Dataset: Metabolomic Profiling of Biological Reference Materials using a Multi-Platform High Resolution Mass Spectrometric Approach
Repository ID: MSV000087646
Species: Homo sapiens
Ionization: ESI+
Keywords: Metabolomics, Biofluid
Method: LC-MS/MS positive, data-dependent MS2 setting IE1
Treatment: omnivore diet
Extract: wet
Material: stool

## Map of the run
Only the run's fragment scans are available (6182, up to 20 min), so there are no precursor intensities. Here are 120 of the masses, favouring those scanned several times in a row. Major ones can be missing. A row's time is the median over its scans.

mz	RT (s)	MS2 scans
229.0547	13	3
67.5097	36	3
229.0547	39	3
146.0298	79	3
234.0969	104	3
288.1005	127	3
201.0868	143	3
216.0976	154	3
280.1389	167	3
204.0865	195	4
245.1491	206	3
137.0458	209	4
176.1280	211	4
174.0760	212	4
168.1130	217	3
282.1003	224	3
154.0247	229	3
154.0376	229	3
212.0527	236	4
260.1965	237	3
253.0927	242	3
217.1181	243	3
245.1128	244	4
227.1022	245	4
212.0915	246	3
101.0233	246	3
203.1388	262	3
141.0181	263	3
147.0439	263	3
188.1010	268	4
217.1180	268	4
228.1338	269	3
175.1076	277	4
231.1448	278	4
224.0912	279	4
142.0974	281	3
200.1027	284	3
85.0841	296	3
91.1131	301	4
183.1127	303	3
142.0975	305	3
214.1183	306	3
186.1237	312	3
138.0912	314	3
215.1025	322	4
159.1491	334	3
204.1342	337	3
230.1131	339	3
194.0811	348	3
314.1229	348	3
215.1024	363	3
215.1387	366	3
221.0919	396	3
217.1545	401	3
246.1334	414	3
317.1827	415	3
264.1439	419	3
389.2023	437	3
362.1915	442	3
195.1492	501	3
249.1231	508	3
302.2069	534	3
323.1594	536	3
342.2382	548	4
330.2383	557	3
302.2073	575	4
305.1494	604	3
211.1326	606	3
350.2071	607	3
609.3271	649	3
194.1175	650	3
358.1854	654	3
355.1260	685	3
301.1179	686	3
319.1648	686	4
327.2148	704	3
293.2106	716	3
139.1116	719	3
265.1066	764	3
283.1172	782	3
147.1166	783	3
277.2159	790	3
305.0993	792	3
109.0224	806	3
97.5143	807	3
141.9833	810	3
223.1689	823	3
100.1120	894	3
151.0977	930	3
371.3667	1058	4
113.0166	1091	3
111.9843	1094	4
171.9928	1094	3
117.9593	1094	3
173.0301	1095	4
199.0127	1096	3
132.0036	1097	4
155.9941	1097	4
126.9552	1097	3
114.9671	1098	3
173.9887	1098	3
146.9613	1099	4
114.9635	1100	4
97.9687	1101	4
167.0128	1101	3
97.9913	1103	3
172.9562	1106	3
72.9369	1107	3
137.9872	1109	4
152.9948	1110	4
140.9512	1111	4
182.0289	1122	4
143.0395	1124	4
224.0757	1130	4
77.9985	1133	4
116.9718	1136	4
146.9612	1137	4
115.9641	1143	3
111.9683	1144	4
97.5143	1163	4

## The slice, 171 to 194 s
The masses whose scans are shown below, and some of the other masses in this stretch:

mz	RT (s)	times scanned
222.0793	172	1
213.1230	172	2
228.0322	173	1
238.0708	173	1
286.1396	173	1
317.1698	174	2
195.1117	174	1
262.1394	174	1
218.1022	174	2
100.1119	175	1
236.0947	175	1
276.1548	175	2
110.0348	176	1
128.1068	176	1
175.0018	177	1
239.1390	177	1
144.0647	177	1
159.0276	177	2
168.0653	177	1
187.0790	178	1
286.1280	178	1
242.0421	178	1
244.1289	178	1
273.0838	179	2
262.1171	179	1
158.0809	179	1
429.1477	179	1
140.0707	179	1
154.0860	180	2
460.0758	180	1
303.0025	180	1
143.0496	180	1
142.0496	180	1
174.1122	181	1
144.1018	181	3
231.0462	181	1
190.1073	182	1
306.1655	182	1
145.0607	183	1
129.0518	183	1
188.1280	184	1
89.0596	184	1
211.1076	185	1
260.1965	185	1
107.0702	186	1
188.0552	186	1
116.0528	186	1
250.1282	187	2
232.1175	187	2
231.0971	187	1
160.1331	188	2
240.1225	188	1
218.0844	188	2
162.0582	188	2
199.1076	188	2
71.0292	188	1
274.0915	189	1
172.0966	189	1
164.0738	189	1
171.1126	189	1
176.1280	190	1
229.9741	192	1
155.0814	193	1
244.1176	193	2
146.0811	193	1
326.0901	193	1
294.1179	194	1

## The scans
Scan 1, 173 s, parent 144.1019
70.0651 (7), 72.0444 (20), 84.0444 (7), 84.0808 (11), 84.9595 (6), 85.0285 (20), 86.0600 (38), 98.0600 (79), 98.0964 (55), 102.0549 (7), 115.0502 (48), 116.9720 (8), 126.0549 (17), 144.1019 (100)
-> Composition C7H14NO2+; not identified further.
Peak assignments: 144.1019 C7H14NO2+ (precursor) | 102.0549 C4H8NO2+ loss of C3H6 | 98.0964 C6H12N+ loss of CH2O2 | 98.0600 C5H8NO+ loss of C2H6O | 86.0600 C4H8NO+ loss of C3H6O | 85.0285 C4H5O2+ loss of C3H9N | 84.0808 C5H10N+ loss of C2H4O2 | 84.0444 C4H6NO+ loss of C3H8O | 72.0444 C3H6NO+ loss of C4H8O | 70.0651 C4H8N+ loss of C3H6O2

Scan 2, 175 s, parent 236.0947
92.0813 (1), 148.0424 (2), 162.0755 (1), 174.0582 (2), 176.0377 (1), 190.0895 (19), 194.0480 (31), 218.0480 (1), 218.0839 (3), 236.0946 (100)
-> Best formula C9H17NO4S as [M+H]+; not identified further.
Peak assignments: 236.0946 C9H18NO4S+ (precursor) | 218.0839 C9H16NO3S+ loss of H2O | 194.0480 C6H12NO4S+ loss of C3H6 | 190.0895 C8H16NO2S+ loss of CH2O2 | 176.0377 C6H10NO3S+ loss of C3H8O | 174.0582 C7H12NO2S+ loss of C2H6O2 | 148.0424 C5H10NO2S+ loss of C4H8O2

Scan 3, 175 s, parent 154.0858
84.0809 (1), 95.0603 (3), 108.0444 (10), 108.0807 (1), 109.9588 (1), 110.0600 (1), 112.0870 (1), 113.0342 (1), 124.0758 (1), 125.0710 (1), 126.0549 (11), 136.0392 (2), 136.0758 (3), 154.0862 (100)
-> Composition C8H12NO2+; not identified further.
Peak assignments: 154.0862 C8H12NO2+ (precursor) | 136.0758 C8H10NO+ loss of H2O | 126.0549 C6H8NO2+ loss of C2H4 | 124.0758 C7H10NO+ loss of CH2O | 110.0600 C6H8NO+ loss of C2H4O | 108.0807 C7H10N+ loss of CH2O2 | 108.0444 C6H6NO+ loss of C2H6O | 84.0809 C5H10N+ loss of C3H2O2

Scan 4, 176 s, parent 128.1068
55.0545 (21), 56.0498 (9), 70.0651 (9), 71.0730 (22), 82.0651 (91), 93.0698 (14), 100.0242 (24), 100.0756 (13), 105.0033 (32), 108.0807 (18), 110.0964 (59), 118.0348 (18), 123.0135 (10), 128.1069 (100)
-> Composition C7H14NO+; not identified further.
Structure candidates for C7H13NO [M+H]+, most likely first: 3-imino-5-methylhexan-2-one, CC(=O)C(=N)CC(C)C: 11% | 1-(pyrrolidin-1-yl)propan-2-one, CC(=O)CN1CCCC1: 3% | something else: 86%
Peak assignments: 128.1069 C7H14NO+ (precursor) | 110.0964 C7H12N+ loss of H2O | 100.0756 C5H10NO+ loss of C2H4 | 93.0698 C7H9+ loss of H2O + NH3 | 82.0651 C5H8N+ loss of C2H6O | 70.0651 C4H8N+ loss of C3H6O | 56.0498 C3H6N+ loss of C4H8O | 55.0545 C4H7+ loss of C3H7NO

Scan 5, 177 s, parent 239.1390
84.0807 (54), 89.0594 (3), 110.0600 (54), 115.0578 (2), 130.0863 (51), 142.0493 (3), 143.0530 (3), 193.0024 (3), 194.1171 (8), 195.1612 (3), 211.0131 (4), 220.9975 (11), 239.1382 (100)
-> Ion C12H19N2O3+, likely [M+H]+ of C12H18N2O3; structure open.
Structure candidates for C12H18N2O3 [M+H]+, most likely first: 2-amino-6-(2-methyl-4-oxopyridin-1-yl)hexanoic acid, Cc1cc(=O)ccn1CCCCC(N)C(=O)O: 13% | NC(CCCCNc1ccc(O)cc1)C(=O)O (in silico): 3% | something else: 84%
Peak assignments: 239.1382 C12H19N2O3+ (precursor) | 194.1171 C11H16NO2+ loss of CH3NO | 142.0493 C6H8NO3+ loss of C6H11N | 130.0863 C6H12NO2+ loss of C6H7NO | 110.0600 C6H8NO+ loss of C6H11NO2 | 84.0807 C5H10N+ loss of C7H9NO3

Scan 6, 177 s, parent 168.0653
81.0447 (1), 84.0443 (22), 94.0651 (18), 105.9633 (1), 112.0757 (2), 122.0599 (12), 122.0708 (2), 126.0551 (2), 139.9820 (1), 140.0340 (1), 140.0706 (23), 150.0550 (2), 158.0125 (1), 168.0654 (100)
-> Composition C8H10NO3+; not identified further.
Peak assignments: 168.0654 C8H10NO3+ (precursor) | 150.0550 C8H8NO2+ loss of H2O | 140.0706 C7H10NO2+ loss of CO | 140.0340 C6H6NO3+ loss of C2H4 | 126.0551 C6H8NO2+ loss of C2H2O | 122.0599 C7H8NO+ loss of CH2O2 | 112.0757 C6H10NO+ loss of C2O2 | 94.0651 C6H8N+ loss of C2H2O3 | 84.0443 C4H6NO+ loss of C4H4O2

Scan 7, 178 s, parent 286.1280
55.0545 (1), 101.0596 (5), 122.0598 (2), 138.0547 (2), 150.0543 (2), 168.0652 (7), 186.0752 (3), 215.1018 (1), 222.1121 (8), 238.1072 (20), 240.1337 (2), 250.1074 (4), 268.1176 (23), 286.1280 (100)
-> Formula C13H19NO6 ([M+H]+), rings plus double bonds: 5. No structure assigned.
Peak assignments: 286.1280 C13H20NO6+ (precursor) | 268.1176 C13H18NO5+ loss of H2O | 250.1074 C13H16NO4+ loss of 2 H2O | 238.1072 C12H16NO4+ loss of CH4O2 | 222.1121 C12H16NO3+ loss of CH2O2 + H2O | 186.0752 C8H12NO4+ loss of C5H8O2 | 168.0652 C8H10NO3+ loss of C5H10O3 | 150.0543 C8H8NO2+ loss of C5H12O4 | 138.0547 C7H8NO2+ loss of C6H12O4 | 122.0598 C7H8NO+ loss of C6H12O5 | 101.0596 C5H9O2+ loss of C8H11NO4 | 55.0545 C4H7+

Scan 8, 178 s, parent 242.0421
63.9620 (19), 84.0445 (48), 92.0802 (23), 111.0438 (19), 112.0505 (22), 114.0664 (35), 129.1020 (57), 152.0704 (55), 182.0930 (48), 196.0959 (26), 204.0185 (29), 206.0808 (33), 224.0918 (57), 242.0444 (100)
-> Tentative composition C8H13KNO5+. Another ion of the same compound would help confirm this.

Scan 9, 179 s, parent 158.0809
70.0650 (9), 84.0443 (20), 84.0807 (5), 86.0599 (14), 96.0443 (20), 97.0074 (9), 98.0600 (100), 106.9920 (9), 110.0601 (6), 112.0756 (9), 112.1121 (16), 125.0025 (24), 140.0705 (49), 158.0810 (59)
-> Composition C7H12NO3+; not identified further.
Peak assignments: 158.0810 C7H12NO3+ (precursor) | 140.0705 C7H10NO2+ loss of H2O | 112.0756 C6H10NO+ loss of CH2O2 | 110.0601 C6H8NO+ loss of CH4O2 | 98.0600 C5H8NO+ loss of C2H4O2 | 96.0443 C5H6NO+ loss of C2H6O2 | 86.0599 C4H8NO+ loss of C3H4O2 | 84.0807 C5H10N+ loss of C2H2O3 | 84.0443 C4H6NO+ loss of C3H6O2 | 70.0650 C4H8N+ loss of C3H4O3

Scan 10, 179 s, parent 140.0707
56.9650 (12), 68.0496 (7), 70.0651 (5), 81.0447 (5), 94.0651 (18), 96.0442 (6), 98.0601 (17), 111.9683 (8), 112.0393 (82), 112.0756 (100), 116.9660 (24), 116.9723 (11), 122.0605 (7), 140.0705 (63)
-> Composition C7H10NO2+; not identified further.
Peak assignments: 140.0705 C7H10NO2+ (precursor) | 122.0605 C7H8NO+ loss of H2O | 112.0756 C6H10NO+ loss of CO | 112.0393 C5H6NO2+ loss of C2H4 | 98.0601 C5H8NO+ loss of C2H2O | 96.0442 C5H6NO+ loss of C2H4O | 94.0651 C6H8N+ loss of CH2O2 | 70.0651 C4H8N+ loss of C3H2O2 | 68.0496 C4H6N+ loss of C3H4O2

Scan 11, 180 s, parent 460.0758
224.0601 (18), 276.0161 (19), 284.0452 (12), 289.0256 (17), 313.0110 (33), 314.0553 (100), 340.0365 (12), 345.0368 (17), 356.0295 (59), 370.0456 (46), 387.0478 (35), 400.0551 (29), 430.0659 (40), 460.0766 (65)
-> Neutral losses: CH2O to 430.0659, C2H4O2 to 400.0551, C6H8O6 to 284.0452.

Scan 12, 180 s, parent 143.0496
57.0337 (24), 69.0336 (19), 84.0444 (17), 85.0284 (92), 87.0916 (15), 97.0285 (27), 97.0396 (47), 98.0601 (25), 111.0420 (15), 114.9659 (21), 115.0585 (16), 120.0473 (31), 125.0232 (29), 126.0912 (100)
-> Not annotated.

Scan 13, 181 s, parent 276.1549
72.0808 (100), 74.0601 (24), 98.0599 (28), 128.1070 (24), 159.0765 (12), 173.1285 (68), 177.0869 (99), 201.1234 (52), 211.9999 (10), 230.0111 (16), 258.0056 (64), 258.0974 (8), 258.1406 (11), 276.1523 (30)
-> Ion C11H22N3O5+, likely [M+H]+ of C11H21N3O5; structure open. Likely class: Carboxylic acids and derivatives.
Structure candidates for C11H21N3O5 [M+H]+, most likely first: Val-Thr-Gly, CC(C)C(N)C(=O)NC(C(=O)NCC(=O)O)C(C)O: 44% | something else: 56%
Peak assignments: 276.1523 C11H22N3O5+ (precursor) | 201.1234 C9H17N2O3+ loss of C2H5NO2 | 177.0869 C6H13N2O4+ loss of C5H9NO | 173.1285 C8H17N2O2+ loss of C3H5NO3 | 159.0765 C6H11N2O3+ loss of C5H11NO2 | 128.1070 C7H14NO+ loss of C4H8N2O4 | 98.0599 C5H8NO+ loss of C6H14N2O4 | 74.0601 C3H8NO+ | 72.0808 C4H10N+

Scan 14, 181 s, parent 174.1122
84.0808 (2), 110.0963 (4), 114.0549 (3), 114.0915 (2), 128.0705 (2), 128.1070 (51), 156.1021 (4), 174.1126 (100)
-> Ion C8H16NO3+, likely [M+H]+ of C8H15NO3; structure open.
Structure candidates for C8H15NO3 [M+H]+, most likely first: 3-methyl-2-(2-oxopropylamino)butanoic acid, CC(=O)CNC(C(=O)O)C(C)C: 14% | N-acetyl-l-leucine, CC(=O)NC(CC(C)C)C(=O)O: 5% | something else: 81%
Peak assignments: 174.1126 C8H16NO3+ (precursor) | 156.1021 C8H14NO2+ loss of H2O | 128.1070 C7H14NO+ loss of CH2O2 | 114.0549 C5H8NO2+ loss of C3H8O | 110.0963 C7H12N+ loss of CH2O2 + H2O

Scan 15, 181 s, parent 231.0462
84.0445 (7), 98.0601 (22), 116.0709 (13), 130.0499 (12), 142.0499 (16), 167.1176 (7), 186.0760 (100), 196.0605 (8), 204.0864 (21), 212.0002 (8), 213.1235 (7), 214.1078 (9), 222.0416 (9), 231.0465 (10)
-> Unknown.

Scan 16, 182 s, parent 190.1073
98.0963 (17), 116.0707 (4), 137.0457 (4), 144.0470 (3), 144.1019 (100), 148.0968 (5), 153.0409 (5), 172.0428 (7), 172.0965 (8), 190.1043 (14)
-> Composition C8H16NO4+; not identified further. Likely class: Carboxylic acids and derivatives.
Peak assignments: 172.0965 C8H14NO3+ loss of H2O | 148.0968 C6H14NO3+ loss of C2H2O | 144.1019 C7H14NO2+ loss of CH2O2 | 98.0963 C6H12N+ loss of C2H4O4

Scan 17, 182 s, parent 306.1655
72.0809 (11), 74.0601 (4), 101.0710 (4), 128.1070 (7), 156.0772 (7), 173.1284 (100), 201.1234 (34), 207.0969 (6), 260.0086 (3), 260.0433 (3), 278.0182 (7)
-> Ion C12H24N3O6+, likely [M+H]+ of C12H23N3O6; structure open. Likely class: Polypeptides.
Structure candidates for C12H23N3O6 [M+H]+, most likely first: Thr-Val-Ser, CC(C)C(NC(=O)C(N)C(C)O)C(=O)NC(CO)C(=O)O: 49% | something else: 51%
Peak assignments: 207.0969 C7H15N2O5+ loss of C5H9NO | 201.1234 C9H17N2O3+ loss of C3H7NO3 | 173.1284 C8H17N2O2+ loss of C4H7NO4 | 156.0772 C6H10N3O2+ loss of C6H14O4 | 128.1070 C7H14NO+ loss of C5H10N2O5 | 74.0601 C3H8NO+ | 72.0809 C4H10N+

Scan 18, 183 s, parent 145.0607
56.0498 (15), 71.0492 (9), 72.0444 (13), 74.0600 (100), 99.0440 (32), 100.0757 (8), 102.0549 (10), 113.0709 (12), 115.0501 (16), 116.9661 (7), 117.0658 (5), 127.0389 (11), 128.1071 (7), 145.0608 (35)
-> Ion C5H9N2O3+, likely [M+H]+ of C5H8N2O3; structure open.
Peak assignments: 145.0608 C5H9N2O3+ (precursor) | 117.0658 C4H9N2O2+ loss of CO | 115.0501 C4H7N2O2+ loss of CH2O | 102.0549 C4H8NO2+ loss of HNCO | 74.0600 C3H8NO+ loss of C2HNO2 | 72.0444 C3H6NO+ loss of C2H3NO2 | 71.0492 C4H7O+ loss of CH2N2O2 | 56.0498 C3H6N+ loss of C2H3NO3

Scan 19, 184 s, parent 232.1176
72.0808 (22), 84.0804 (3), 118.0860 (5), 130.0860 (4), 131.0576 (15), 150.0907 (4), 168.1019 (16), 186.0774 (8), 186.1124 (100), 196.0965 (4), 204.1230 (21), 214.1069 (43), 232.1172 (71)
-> Composition C10H18NO5+; not identified further. Likely class: Carboxylic acids and derivatives.
Peak assignments: 232.1172 C10H18NO5+ (precursor) | 214.1069 C10H16NO4+ loss of H2O | 204.1230 C9H18NO4+ loss of CO | 186.1124 C9H16NO3+ loss of CH2O2 | 168.1019 C9H14NO2+ loss of CH2O2 + H2O | 130.0860 C6H12NO2+ loss of C4H6O3 | 118.0860 C5H12NO2+ loss of C5H6O3 | 72.0808 C4H10N+ loss of C6H8O5

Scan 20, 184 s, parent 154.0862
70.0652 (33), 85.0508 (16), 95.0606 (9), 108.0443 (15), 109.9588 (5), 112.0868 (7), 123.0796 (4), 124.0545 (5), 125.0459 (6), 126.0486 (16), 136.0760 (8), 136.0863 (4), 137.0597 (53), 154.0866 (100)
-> Composition C8H12NO2+; not identified further.
Structure candidates for C8H11NO2 [M+H]+, most likely first: Dopamine, NCCc1ccc(O)c(O)c1: 22% | something else: 78%
Peak assignments: 154.0866 C8H12NO2+ (precursor) | 137.0597 C8H9O2+ loss of NH3 | 136.0760 C8H10NO+ loss of H2O | 108.0443 C6H6NO+ loss of C2H6O | 70.0652 C4H8N+ loss of C4H4O2

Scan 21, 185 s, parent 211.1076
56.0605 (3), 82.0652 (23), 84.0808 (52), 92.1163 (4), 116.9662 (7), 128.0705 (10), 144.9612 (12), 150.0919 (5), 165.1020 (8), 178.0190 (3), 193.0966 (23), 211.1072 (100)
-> Ion C10H15N2O3+, likely [M+H]+ of C10H14N2O3; structure open.
Peak assignments: 211.1072 C10H15N2O3+ (precursor) | 193.0966 C10H13N2O2+ loss of H2O | 165.1020 C9H13N2O+ loss of CH2O2 | 150.0919 C9H12NO+ loss of CH3NO2 | 128.0705 C6H10NO2+ loss of C4H5NO | 84.0808 C5H10N+ loss of C5H5NO3 | 82.0652 C5H8N+ loss of C5H7NO3

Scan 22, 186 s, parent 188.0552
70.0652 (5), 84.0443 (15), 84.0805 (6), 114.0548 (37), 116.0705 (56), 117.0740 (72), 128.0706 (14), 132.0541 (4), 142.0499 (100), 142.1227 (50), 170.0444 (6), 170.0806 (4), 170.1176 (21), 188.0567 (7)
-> Composition C7H10NO5+; not identified further. Likely class: Carboxylic acids and derivatives.
Peak assignments: 188.0567 C7H10NO5+ (precursor) | 170.0444 C7H8NO4+ loss of H2O | 142.0499 C6H8NO3+ loss of CH2O2 | 116.0705 C5H10NO2+ loss of C2O3 | 114.0548 C5H8NO2+ loss of C2H2O3 | 84.0443 C4H6NO+ loss of C3H4O4 | 70.0652 C4H8N+ loss of C3H2O5

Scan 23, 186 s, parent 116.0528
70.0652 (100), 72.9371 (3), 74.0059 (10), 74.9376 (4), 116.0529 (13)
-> Composition C5H10NS+; not identified further. May be an in-source fragment.
Peak assignments: 116.0529 C5H10NS+ (precursor) | 74.0059 C2H4NS+ loss of C3H6 | 70.0652 C4H8N+ loss of CH2S

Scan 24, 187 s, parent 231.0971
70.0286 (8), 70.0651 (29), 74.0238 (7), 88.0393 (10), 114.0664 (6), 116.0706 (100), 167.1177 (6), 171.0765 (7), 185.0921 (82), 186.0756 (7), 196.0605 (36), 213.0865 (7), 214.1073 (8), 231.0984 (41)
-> Ion C9H15N2O5+, likely [M+H]+ of C9H14N2O5; structure open. Likely class: Carboxylic acids and derivatives.
Structure candidates for C9H14N2O5 [M+H]+, most likely first: Aspartyl-proline, NC(CC(=O)O)C(=O)N1CCCC1C(=O)O: 16% | NC(CC(=O)N1CCCC1C(=O)O)C(=O)O (in silico): 11% | something else: 73%
Peak assignments: 231.0984 C9H15N2O5+ (precursor) | 213.0865 C9H13N2O4+ loss of H2O | 196.0605 C9H10NO4+ loss of H2O + NH3 | 186.0756 C8H12NO4+ loss of CH3NO | 185.0921 C8H13N2O3+ loss of CH2O2 | 171.0765 C7H11N2O3+ loss of C2H4O2 | 116.0706 C5H10NO2+ loss of C4H5NO3 | 88.0393 C3H6NO2+ loss of C6H9NO3 | 74.0238 C2H4NO2+ loss of C7H11NO3 | 70.0651 C4H8N+ loss of C5H7NO5 | 70.0286 C3H4NO+ loss of C6H11NO4

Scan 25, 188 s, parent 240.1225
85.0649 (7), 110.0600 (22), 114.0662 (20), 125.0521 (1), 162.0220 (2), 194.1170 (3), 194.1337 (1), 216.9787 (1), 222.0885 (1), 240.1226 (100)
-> Tentative composition C12H18NO4+.
Peak assignments: 240.1226 C12H18NO4+ (precursor) | 194.1170 C11H16NO2+ loss of CH2O2 | 110.0600 C6H8NO+ loss of C6H10O3 | 85.0649 C5H9O+ loss of C7H9NO3

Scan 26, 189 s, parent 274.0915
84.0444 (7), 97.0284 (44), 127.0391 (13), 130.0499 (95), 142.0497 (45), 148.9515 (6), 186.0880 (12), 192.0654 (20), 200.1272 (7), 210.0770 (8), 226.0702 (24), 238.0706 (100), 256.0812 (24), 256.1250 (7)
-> Composition C11H16NO7+; not identified further. Likely class: Carboxylic acids and derivatives.
Structure candidates for C11H17NO8 [M+H-H2O]+, most likely first: N-Fructosyl pyroglutamate, O=C(O)C1CCC(=O)N1CC1(O)OC(CO)C(O)C1O: 12% | O=C(O)C1CCC(=O)N1CC1(O)OCC(O)C(O)C1O: 7% | O=C(CN1C(=O)CCC1C(=O)O)C(O)C(O)C(O)CO: 4% | something else: 77%
Peak assignments: 256.0812 C11H14NO6+ loss of H2O | 238.0706 C11H12NO5+ loss of 2 H2O | 226.0702 C10H12NO5+ loss of CH4O2 | 192.0654 C10H10NO3+ | 142.0497 C6H8NO3+ loss of C5H8O4 | 130.0499 C5H8NO3+ loss of C6H8O4 | 127.0391 C6H7O3+ loss of C5H9NO4 | 97.0284 C5H5O2+ loss of C6H11NO5 | 84.0444 C4H6NO+ loss of C7H10O6

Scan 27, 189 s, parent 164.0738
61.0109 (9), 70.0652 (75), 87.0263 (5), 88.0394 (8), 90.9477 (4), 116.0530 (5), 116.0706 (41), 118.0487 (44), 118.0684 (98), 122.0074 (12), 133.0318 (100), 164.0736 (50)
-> Composition C6H14NO2S+; not identified further. Likely class: Carboxylic acids and derivatives.
Peak assignments: 164.0736 C6H14NO2S+ (precursor) | 133.0318 C5H9O2S+ loss of CH5N | 118.0684 C5H12NS+ loss of CH2O2 | 116.0706 C5H10NO2+ loss of CH4S | 116.0530 C5H10NS+ loss of CH4O2 | 88.0394 C3H6NO2+ loss of C3H8S | 87.0263 C4H7S+ loss of C2H7NO2 | 70.0652 C4H8N+ loss of C2H6O2S | 61.0109 C2H5S+ loss of C4H9NO2

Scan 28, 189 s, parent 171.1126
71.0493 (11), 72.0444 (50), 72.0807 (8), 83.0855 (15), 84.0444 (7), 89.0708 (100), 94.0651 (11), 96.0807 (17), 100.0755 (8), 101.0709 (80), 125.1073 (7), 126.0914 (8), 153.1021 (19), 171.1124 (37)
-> Composition C8H15N2O2+; not identified further.
Peak assignments: 171.1124 C8H15N2O2+ (precursor) | 153.1021 C8H13N2O+ loss of H2O | 126.0914 C7H12NO+ loss of CH3NO | 125.1073 C7H13N2+ loss of CH2O2 | 101.0709 C4H9N2O+ loss of C4H6O | 100.0755 C5H10NO+ loss of C3H5NO | 96.0807 C6H10N+ loss of C2H5NO2 | 94.0651 C6H8N+ loss of C2H7NO2 | 89.0708 C3H9N2O+ loss of C5H6O | 84.0444 C4H6NO+ loss of C4H9NO | 83.0855 C6H11+ loss of C2H4N2O2 | 72.0807 C4H10N+ loss of C4H5NO2 | 72.0444 C3H6NO+ loss of C5H9NO | 71.0493 C4H7O+ loss of C4H8N2O

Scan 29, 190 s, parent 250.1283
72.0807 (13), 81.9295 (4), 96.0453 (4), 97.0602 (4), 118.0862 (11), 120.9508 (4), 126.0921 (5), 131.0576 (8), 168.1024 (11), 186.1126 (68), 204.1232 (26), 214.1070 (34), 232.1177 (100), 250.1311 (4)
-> Ion C10H20NO6+, likely [M+H]+ of C10H19NO6; structure open. Likely class: Carboxylic acids and derivatives.
Structure candidates for C10H19NO6 [M+H]+, most likely first: CC(C)C(NCC1(O)OCC(O)C1O)C(=O)O (in silico): 14% | CC(C)C(NCC(=O)C(O)C(O)CO)C(=O)O: 13% | O=C(O)CCCCNCC1(O)OCC(O)C1O: 4% | something else: 69%
Peak assignments: 250.1311 C10H20NO6+ (precursor) | 232.1177 C10H18NO5+ loss of H2O | 214.1070 C10H16NO4+ loss of 2 H2O | 204.1232 C9H18NO4+ loss of CH2O2 | 186.1126 C9H16NO3+ loss of CH2O2 + H2O | 168.1024 C9H14NO2+ | 126.0921 C7H12NO+ loss of C3H8O5 | 118.0862 C5H12NO2+ loss of C5H8O4 | 96.0453 C5H6NO+ | 72.0807 C4H10N+ loss of C6H10O6

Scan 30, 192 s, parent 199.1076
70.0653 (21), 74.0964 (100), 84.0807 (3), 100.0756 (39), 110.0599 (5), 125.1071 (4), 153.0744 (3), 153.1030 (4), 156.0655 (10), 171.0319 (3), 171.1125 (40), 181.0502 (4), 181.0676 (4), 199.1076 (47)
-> Ion C9H15N2O3+, likely [M+H]+ of C9H14N2O3; structure open. Likely class: Carboxylic acids and derivatives.
Peak assignments: 199.1076 C9H15N2O3+ (precursor) | 171.1125 C8H15N2O2+ loss of CO | 156.0655 C7H10NO3+ loss of C2H5N | 153.1030 C8H13N2O+ loss of CH2O2 | 110.0599 C6H8NO+ loss of C3H7NO2 | 100.0756 C5H10NO+ loss of C4H5NO2 | 74.0964 C4H12N+ loss of C5H3NO3 | 70.0653 C4H8N+ loss of C5H7NO3

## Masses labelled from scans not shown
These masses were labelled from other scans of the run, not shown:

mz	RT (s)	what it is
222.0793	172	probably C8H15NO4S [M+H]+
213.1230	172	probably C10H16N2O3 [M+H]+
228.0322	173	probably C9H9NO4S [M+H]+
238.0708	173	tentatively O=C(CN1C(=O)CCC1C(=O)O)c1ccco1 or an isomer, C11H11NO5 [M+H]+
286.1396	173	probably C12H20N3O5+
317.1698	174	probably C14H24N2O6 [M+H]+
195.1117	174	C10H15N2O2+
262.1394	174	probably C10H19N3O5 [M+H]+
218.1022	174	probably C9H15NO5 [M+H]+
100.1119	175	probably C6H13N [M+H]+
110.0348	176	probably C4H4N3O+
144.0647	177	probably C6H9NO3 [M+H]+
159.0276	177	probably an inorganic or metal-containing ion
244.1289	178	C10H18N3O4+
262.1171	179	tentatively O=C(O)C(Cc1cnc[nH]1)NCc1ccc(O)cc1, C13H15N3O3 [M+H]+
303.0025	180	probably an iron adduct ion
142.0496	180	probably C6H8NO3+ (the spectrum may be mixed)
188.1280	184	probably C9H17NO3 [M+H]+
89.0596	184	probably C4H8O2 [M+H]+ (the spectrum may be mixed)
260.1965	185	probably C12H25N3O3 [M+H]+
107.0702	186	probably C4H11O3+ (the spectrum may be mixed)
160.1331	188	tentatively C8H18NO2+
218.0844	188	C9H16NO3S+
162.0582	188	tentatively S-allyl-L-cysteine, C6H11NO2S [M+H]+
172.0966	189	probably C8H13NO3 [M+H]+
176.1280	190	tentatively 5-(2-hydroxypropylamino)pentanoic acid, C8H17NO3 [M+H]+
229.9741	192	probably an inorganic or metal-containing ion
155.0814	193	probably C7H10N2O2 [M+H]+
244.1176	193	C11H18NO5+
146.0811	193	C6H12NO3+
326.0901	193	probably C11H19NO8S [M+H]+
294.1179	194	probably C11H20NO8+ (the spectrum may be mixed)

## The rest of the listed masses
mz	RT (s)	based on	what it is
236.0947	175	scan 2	probably C9H17NO4S [M+H]+
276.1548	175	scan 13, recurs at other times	probably C11H21N3O5 [M+H]+ (perhaps background, or a peak's tail)
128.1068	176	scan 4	C7H14NO+
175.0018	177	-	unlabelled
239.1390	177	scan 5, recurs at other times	probably C12H18N2O3 [M+H]+ (perhaps background, or a peak's tail)
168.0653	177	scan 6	C8H10NO3+
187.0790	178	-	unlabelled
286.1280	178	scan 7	probably C13H19NO6 [M+H]+
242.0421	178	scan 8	tentatively C8H13KNO5+
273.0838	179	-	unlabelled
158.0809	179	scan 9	C7H12NO3+
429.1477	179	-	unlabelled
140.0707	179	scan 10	C7H10NO2+
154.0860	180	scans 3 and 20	C8H12NO2+
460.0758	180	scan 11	unlabelled
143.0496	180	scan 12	unlabelled
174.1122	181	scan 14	probably C8H15NO3 [M+H]+
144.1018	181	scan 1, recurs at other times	C7H14NO2+ (perhaps background, or a peak's tail)
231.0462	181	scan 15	unlabelled
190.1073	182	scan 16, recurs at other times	C8H16NO4+ (perhaps background, or a peak's tail)
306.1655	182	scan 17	probably C12H23N3O6 [M+H]+
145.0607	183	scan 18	probably C5H8N2O3 [M+H]+
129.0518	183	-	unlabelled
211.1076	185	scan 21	probably C10H14N2O3 [M+H]+
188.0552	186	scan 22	C7H10NO5+
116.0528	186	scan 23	C5H10NS+
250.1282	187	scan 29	probably C10H19NO6 [M+H]+
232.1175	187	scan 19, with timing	probably [M+H-H2O]+ of the molecule that gives 250.1282 (C10H19NO6)
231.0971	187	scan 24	probably C9H14N2O5 [M+H]+
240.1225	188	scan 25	tentatively C12H18NO4+
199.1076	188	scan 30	probably C9H14N2O3 [M+H]+
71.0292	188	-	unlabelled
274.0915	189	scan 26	C11H16NO7+
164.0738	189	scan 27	C6H14NO2S+
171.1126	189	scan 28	C8H15N2O2+

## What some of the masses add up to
- At 187 s, 2 masses probably come from one molecule, C10H19NO6: 250.1282 [M+H]+ and 232.1175 [M+H-H2O]+.